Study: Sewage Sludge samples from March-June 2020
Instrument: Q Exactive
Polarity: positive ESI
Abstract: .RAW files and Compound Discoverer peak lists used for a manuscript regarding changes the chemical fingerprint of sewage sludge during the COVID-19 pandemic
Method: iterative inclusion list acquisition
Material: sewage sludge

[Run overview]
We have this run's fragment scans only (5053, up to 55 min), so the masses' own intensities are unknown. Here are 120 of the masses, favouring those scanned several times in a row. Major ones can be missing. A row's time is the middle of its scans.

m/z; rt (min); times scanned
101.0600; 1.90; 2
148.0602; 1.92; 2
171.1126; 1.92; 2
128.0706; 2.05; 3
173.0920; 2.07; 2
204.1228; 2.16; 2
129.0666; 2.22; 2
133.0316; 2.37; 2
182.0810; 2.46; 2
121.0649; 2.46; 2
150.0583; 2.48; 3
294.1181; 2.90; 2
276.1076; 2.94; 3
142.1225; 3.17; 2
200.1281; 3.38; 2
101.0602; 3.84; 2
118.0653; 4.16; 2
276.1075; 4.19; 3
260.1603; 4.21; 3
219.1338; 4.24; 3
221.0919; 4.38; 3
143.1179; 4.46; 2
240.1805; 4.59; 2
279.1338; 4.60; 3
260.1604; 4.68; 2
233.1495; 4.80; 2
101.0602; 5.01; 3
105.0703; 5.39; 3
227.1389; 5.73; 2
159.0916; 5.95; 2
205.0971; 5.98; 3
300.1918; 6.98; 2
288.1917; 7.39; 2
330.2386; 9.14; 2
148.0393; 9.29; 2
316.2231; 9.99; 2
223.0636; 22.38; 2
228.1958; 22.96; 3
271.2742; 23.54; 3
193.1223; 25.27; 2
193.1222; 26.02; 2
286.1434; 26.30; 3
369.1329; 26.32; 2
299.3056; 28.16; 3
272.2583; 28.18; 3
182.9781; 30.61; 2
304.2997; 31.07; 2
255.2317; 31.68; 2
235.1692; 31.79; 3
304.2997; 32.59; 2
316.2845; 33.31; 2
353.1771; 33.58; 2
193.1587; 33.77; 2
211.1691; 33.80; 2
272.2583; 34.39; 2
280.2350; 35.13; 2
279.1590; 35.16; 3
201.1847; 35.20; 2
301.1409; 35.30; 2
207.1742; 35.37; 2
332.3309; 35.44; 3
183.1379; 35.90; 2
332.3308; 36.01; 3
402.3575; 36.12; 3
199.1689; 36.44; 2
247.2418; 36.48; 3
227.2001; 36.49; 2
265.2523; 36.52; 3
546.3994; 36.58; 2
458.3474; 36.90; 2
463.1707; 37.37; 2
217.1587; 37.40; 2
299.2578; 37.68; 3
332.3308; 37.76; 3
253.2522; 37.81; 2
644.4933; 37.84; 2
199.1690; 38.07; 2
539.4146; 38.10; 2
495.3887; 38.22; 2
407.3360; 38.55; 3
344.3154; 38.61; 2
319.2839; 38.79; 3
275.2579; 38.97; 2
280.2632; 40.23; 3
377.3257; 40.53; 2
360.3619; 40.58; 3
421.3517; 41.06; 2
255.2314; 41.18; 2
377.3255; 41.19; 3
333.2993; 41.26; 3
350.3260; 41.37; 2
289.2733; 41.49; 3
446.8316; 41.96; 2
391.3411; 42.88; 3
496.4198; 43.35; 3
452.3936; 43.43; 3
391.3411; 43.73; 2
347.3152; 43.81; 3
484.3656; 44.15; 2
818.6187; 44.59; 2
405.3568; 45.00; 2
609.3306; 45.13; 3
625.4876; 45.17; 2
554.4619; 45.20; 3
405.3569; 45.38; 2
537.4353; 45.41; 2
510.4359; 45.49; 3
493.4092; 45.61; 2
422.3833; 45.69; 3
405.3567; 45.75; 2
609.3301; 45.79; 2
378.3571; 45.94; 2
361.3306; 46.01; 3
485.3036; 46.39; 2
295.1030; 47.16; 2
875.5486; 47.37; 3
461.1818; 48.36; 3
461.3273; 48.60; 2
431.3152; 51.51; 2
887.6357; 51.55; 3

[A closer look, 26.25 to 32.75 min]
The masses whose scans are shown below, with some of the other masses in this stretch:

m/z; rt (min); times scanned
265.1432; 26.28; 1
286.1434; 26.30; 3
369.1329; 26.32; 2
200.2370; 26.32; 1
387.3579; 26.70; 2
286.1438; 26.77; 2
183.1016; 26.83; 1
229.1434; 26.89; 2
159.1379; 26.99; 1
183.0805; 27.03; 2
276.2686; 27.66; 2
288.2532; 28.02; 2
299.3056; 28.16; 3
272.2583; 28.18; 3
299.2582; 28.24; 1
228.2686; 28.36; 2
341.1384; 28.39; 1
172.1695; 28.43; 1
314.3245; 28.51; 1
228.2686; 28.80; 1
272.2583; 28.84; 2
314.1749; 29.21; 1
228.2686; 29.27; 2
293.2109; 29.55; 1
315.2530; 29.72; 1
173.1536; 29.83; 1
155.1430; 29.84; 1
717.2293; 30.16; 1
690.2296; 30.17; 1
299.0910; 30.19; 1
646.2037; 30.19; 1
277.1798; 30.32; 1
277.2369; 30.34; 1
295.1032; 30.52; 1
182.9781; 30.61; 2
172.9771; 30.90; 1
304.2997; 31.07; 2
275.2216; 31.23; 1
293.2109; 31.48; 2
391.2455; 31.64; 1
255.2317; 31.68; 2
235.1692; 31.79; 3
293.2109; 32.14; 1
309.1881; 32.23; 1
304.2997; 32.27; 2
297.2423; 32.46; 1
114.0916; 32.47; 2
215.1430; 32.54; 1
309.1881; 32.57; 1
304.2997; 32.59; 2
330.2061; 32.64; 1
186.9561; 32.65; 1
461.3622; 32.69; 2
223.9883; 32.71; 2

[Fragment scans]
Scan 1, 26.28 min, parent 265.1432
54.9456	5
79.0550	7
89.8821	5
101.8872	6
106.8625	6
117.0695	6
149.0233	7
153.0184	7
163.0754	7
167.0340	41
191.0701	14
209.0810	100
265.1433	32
Likely formula C15H20O4 ([M+H]+, ion C15H21O4+). (p = 0.91).
Chance of each structure for C15H20O4 [M+H]+:
- CC(C)=CCc1c(O)cc(O)c(C(=O)C(C)C)c1O (0.34)
- CC(C)=CCC1=C(O)C(=O)C(C(=O)CC(C)C)=C1O (0.07)
- not listed (0.59)
Annotated peaks:
- 79.0550 = C6H7+
- 117.0695 = C9H9+
- 149.0233 = C8H5O3+
- 153.0184 = C7H5O4+
- 163.0754 = C10H11O2+
- 167.0340 = C8H7O4+ (loss of C7H14)
- 191.0701 = C11H11O3+ (loss of C4H10O)
- 209.0810 = C11H13O4+ (loss of C4H8)
- 265.1433 = precursor

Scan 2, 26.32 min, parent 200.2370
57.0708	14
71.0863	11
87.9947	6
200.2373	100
Composition C13H30N+; not identified further. (p = 1.00).
Annotated peaks:
- 57.0708 = C4H9+
- 71.0863 = C5H11+
- 200.2373 = precursor

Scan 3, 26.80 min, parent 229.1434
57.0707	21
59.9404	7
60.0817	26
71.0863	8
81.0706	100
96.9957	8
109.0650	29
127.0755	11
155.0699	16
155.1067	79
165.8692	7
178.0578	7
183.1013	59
Likely formula C12H20O4 ([M+H]+, ion C12H21O4+). (p = 0.98).
Chance of each structure for C12H20O4 [M+H]+:
- diethyl cyclohexane-1,4-dicarboxylate, CCOC(=O)C1CCC(C(=O)OCC)CC1 (0.07)
- Diethyl hexahydrophthalate, CCOC(=O)C1CCCCC1C(=O)OCC (0.06)
- diethyl cyclohexane-1,3-dicarboxylate, CCOC(=O)C1CCCC(C(=O)OCC)C1 (0.05)
- not listed (0.82)
Annotated peaks:
- 57.0707 = C4H9+
- 71.0863 = C5H11+
- 81.0706 = C6H9+
- 109.0650 = C7H9O+
- 127.0755 = C7H11O2+
- 155.0699 = C8H11O3+ (loss of C4H10O)
- 155.1067 = C9H15O2+ (loss of C3H6O2)
- 183.1013 = C10H15O3+ (loss of C2H6O)

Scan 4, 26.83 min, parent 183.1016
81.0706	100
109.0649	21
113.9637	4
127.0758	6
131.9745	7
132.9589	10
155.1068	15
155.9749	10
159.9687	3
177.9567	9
Composition C10H15O3+; not identified further. (p = 1.00).
Annotated peaks:
- 81.0706 = C6H9+
- 109.0649 = C7H9O+ (loss of C3H6O2)
- 127.0758 = C7H11O2+ (loss of C3H4O)
- 155.1068 = C9H15O2+ (loss of CO)

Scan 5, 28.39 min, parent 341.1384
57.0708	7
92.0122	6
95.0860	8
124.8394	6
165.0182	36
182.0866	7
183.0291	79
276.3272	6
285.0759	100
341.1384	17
Composition C20H21O5+; not identified further. (p = 1.00). Class: Flavonoids.
Annotated peaks:
- 57.0708 = C4H9+
- 95.0860 = C7H11+
- 165.0182 = C8H5O4+
- 183.0291 = C8H7O5+
- 285.0759 = C16H13O5+ (loss of C4H8)
- 341.1384 = precursor

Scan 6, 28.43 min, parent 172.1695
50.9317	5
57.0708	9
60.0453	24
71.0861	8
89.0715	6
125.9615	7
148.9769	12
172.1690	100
Likely formula C10H21NO ([M+H]+, ion C10H22NO+). (p = 0.96).
Chance of each structure for C10H21NO [M+H]+:
- N-octylacetamide, CCCCCCCCNC(C)=O (0.20)
- not listed (0.80)
Annotated peaks:
- 57.0708 = C4H9+
- 60.0453 = C2H6NO+
- 71.0861 = C5H11+
- 172.1690 = precursor

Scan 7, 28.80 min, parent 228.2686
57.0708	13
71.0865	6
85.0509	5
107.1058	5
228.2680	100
Composition C15H34N+; not identified further. (p = 0.99).
Annotated peaks:
- 57.0708 = C4H9+
- 71.0865 = C5H11+
- 228.2680 = precursor

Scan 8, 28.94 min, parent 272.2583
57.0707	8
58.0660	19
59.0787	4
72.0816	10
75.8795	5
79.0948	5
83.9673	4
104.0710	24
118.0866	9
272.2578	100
Likely formula C16H33NO2 ([M+H]+, ion C16H34NO2+). (p = 0.98).
Chance of each structure for C16H33NO2 [M+H]+:
- 2-(Dodecyldimethylammonio)acetate, CCCCCCCCCCCC[N+](C)(C)CC(=O)[O-] (0.41)
- dodecyl 2-(dimethylamino)acetate, CCCCCCCCCCCCOC(=O)CN(C)C (0.06)
- not listed (0.53)
Annotated peaks:
- 57.0707 = C4H9+
- 58.0660 = C3H8N+
- 72.0816 = C4H10N+
- 104.0710 = C4H10NO2+
- 118.0866 = C5H12NO2+
- 272.2578 = precursor

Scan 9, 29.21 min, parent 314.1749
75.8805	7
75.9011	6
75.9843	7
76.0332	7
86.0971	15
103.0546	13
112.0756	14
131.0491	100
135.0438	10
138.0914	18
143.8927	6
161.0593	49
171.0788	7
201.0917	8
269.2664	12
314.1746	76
Composition C19H24NO3+; not identified further. (p = 1.00). Class: Benzodioxoles.
Annotated peaks:
- 86.0971 = C5H12N+
- 103.0546 = C8H7+
- 112.0756 = C6H10NO+
- 131.0491 = C9H7O+
- 135.0438 = C8H7O2+
- 138.0914 = C8H12NO+
- 161.0593 = C10H9O2+
- 201.0917 = C13H13O2+
- 314.1746 = precursor

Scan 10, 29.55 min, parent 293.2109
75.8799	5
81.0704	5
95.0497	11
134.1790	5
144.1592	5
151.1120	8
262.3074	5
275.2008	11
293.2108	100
Composition C18H29O3+; not identified further. (p = 0.95).
Chance of each structure for C18H28O3 [M+H]+:
- 8-[3-oxo-2-[(E)-pent-2-enyl]cyclopenten-1-yl]octanoic acid, CCC=CCC1=C(CCCCCCCC(=O)O)CCC1=O (0.11)
- not listed (0.89)
Annotated peaks:
- 81.0704 = C6H9+
- 95.0497 = C6H7O+
- 151.1120 = C10H15O+
- 275.2008 = C18H27O2+ (loss of H2O)
- 293.2108 = precursor

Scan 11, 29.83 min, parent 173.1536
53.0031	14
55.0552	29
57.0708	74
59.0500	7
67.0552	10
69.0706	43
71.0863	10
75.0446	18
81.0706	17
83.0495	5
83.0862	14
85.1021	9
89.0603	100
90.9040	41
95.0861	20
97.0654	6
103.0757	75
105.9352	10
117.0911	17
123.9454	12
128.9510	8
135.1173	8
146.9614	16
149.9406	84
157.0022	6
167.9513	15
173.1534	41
Composition C10H21O2+; not identified further. (p = 1.00).
Annotated peaks:
- 55.0552 = C4H7+
- 57.0708 = C4H9+
- 59.0500 = C3H7O+
- 67.0552 = C5H7+
- 69.0706 = C5H9+
- 71.0863 = C5H11+
- 75.0446 = C3H7O2+ (loss of C7H14)
- 81.0706 = C6H9+
- 83.0495 = C5H7O+
- 83.0862 = C6H11+ (loss of C4H10O2)
- 85.1021 = C6H13+ (loss of C4H8O2)
- 95.0861 = C7H11+
- 103.0757 = C5H11O2+ (loss of C5H10)
- 117.0911 = C6H13O2+ (loss of C4H8)
- 173.1534 = precursor

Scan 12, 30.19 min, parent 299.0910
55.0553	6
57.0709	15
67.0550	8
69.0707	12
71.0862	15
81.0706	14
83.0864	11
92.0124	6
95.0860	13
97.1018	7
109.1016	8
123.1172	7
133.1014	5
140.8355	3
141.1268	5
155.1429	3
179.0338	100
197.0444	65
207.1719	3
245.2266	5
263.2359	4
Composition C17H15O5+; not identified further. (p = 0.94).
Chance of each structure for C17H14O5 [M+H]+:
- Isoneobavachalcone, COc1cc(O)c(C=O)cc1C(=O)C=Cc1ccc(O)cc1 (0.07)
- COc1cc(O)c(C(=O)C=Cc2ccc(O)cc2)cc1C=O (0.06)
- not listed (0.87)
Annotated peaks:
- 55.0553 = C4H7+
- 67.0550 = C5H7+
- 69.0707 = C5H9+
- 81.0706 = C6H9+
- 179.0338 = C9H7O4+
- 197.0444 = C9H9O5+

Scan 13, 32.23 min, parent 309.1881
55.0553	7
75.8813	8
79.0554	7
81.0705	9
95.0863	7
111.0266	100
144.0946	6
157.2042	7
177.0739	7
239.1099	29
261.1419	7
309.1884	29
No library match. Formula candidates: C18H29O2S+, score 0.09. Small ions: 95.0863 C7H11+, 81.0705 C6H9+.

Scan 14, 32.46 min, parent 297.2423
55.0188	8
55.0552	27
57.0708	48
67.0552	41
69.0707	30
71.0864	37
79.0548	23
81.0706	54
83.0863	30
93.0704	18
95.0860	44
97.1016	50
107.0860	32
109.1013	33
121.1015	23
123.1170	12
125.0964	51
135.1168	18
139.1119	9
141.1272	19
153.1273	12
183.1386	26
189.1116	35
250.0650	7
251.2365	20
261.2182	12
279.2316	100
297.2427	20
Composition C18H33O3+; not identified further. (p = 0.99).
Annotated peaks:
- 55.0188 = C3H3O+
- 55.0552 = C4H7+
- 57.0708 = C4H9+
- 67.0552 = C5H7+
- 69.0707 = C5H9+
- 71.0864 = C5H11+
- 79.0548 = C6H7+
- 81.0706 = C6H9+
- 83.0863 = C6H11+
- 93.0704 = C7H9+
- 95.0860 = C7H11+
- 97.1016 = C7H13+
- 107.0860 = C8H11+
- 109.1013 = C8H13+
- 121.1015 = C9H13+
- 123.1170 = C9H15+
- 125.0964 = C8H13O+
- 135.1168 = C10H15+
- 139.1119 = C9H15O+
- 141.1272 = C9H17O+
- 153.1273 = C10H17O+
- 183.1386 = C11H19O2+
- 297.2427 = precursor

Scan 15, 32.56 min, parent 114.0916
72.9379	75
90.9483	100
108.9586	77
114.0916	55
Best ion formula, uncertain: C6H12NO+. Much of the strong signal is not assigned to this ion.

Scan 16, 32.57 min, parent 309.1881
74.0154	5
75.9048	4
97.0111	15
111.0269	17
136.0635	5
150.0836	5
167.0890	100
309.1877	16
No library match. Formula candidates: C18H29O2S+, score 0.85. If right, neutral C18H28O2S, [M+H]+. Assuming C18H29O2S+: fragment formulas: 167.0890 C10H15S+, 111.0269 C6H7S+, 97.0111 C5H5S+.

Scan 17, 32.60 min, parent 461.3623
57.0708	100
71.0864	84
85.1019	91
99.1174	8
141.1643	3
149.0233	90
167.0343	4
Tentatively CC(C)CCCCCCCCOC(=O)c1ccccc1C(=O)OCCCCCCCC(C)C or a related isomer (C29H48O4, [M+H]+). (p = 0.51).
Chance of each structure for C29H48O4 [M+H]+:
- CC(C)CCCCCCCCOC(=O)c1ccccc1C(=O)OCCCCCCCC(C)C (0.16)
- 1-O-decyl 2-O-undecyl benzene-1,2-dicarboxylate, CCCCCCCCCCCOC(=O)c1ccccc1C(=O)OCCCCCCCCCC (0.08)
- CC(C)CCCCCCCCCCOC(=O)c1ccccc1C(=O)OCCCCCC(C)C (0.05)
- 1-O-decyl 2-O-(9-methyldecyl) benzene-1,2-dicarboxylate, CCCCCCCCCCOC(=O)c1ccccc1C(=O)OCCCCCCCCC(C)C (0.04)
- 2-O-(8-methylnonyl) 1-O-undecyl benzene-1,2-dicarboxylate, CCCCCCCCCCCOC(=O)c1ccccc1C(=O)OCCCCCCCC(C)C (0.03)
- not listed (0.64)
Annotated peaks:
- 57.0708 = C4H9+
- 71.0864 = C5H11+
- 85.1019 = C6H13+
- 99.1174 = C7H15+
- 149.0233 = C8H5O3+
- 167.0343 = C8H7O4+

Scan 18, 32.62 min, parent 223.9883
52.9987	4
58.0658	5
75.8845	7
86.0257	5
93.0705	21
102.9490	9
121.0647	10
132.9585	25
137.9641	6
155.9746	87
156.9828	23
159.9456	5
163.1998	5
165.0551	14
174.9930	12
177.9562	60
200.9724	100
Reads as inorganic or metal-containing ion. (p = 0.80)

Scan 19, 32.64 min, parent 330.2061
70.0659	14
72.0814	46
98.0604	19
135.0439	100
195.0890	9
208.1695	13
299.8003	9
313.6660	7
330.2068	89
Tentatively Piperamide-C9:1, O=C(CCCCCCC=Cc1ccc2c(c1)OCO2)N1CCCC1 (C20H27NO3, [M+H]+). (p = 0.63).
Chance of each structure for C20H27NO3 [M+H]+:
- Piperamide-C9:1, O=C(CCCCCCC=Cc1ccc2c(c1)OCO2)N1CCCC1 (0.63)
- not listed (0.37)
Annotated peaks:
- 70.0659 = C4H8N+
- 72.0814 = C4H10N+
- 98.0604 = C5H8NO+
- 135.0439 = C8H7O2+
- 208.1695 = C13H22NO+
- 330.2068 = precursor

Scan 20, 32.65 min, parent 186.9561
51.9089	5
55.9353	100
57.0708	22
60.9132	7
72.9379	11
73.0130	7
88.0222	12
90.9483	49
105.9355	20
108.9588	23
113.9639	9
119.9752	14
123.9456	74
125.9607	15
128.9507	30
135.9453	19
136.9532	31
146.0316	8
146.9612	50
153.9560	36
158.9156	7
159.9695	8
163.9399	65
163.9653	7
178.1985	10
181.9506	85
Reads as inorganic or metal-containing ion. (p = 0.80)

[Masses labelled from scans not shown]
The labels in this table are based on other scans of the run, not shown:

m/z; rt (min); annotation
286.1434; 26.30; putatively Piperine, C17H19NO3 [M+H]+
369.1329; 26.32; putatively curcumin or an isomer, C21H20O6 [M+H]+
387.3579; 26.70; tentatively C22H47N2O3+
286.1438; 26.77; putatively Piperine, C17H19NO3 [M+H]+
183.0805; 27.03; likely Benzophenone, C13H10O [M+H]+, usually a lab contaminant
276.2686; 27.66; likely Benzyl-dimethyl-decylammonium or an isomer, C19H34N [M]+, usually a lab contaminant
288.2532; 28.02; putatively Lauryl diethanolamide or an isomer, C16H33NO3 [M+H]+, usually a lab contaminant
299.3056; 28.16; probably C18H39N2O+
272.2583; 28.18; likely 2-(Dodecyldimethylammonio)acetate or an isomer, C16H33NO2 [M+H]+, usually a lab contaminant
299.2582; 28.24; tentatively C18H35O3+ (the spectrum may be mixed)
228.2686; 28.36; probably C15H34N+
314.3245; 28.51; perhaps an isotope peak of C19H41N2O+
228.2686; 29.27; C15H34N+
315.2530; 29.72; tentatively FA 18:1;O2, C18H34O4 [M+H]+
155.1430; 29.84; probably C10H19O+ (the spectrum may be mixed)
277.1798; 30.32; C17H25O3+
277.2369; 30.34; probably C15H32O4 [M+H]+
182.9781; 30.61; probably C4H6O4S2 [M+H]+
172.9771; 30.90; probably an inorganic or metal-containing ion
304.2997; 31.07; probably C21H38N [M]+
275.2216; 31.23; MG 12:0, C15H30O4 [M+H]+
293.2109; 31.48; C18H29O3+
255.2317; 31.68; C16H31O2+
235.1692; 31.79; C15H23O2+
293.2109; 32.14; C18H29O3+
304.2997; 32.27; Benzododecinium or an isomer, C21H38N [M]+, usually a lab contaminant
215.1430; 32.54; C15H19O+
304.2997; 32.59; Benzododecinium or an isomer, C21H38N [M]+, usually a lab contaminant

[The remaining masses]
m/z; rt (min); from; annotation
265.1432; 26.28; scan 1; probably C15H20O4 [M+H]+
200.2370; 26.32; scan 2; C13H30N+
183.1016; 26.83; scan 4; C10H15O3+
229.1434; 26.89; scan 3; probably C12H20O4 [M+H]+
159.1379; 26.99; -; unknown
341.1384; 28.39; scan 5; C20H21O5+
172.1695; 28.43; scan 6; probably C10H21NO [M+H]+
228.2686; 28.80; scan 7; C15H34N+
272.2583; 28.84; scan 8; probably C16H33NO2 [M+H]+
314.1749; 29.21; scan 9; C19H24NO3+
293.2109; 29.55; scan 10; C18H29O3+
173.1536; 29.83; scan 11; C10H21O2+
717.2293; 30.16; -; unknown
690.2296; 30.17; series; likely a PEG-type polymer or detergent, one of a series with steps of C2H4O
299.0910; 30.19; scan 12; C17H15O5+
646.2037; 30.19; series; likely a PEG-type polymer or detergent, one of a series with steps of C2H4O
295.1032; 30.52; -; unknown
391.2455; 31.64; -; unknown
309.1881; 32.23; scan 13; unknown
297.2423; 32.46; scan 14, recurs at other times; C18H33O3+ (perhaps background, or a peak's tail)
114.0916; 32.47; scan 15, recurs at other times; tentatively C6H12NO+ (the spectrum may be mixed) (perhaps background, or a peak's tail)
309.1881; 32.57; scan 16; unknown
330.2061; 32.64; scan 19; tentatively Piperamide-C9:1, C20H27NO3 [M+H]+
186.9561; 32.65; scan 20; probably an inorganic or metal-containing ion
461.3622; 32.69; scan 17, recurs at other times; tentatively CC(C)CCCCCCCCOC(=O)c1ccccc1C(=O)OCCCCCCCC(C)C or an isomer, C29H48O4 [M+H]+, usually a lab contaminant (perhaps background, or a peak's tail)
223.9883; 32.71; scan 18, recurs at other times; probably an inorganic or metal-containing ion (perhaps background, or a peak's tail)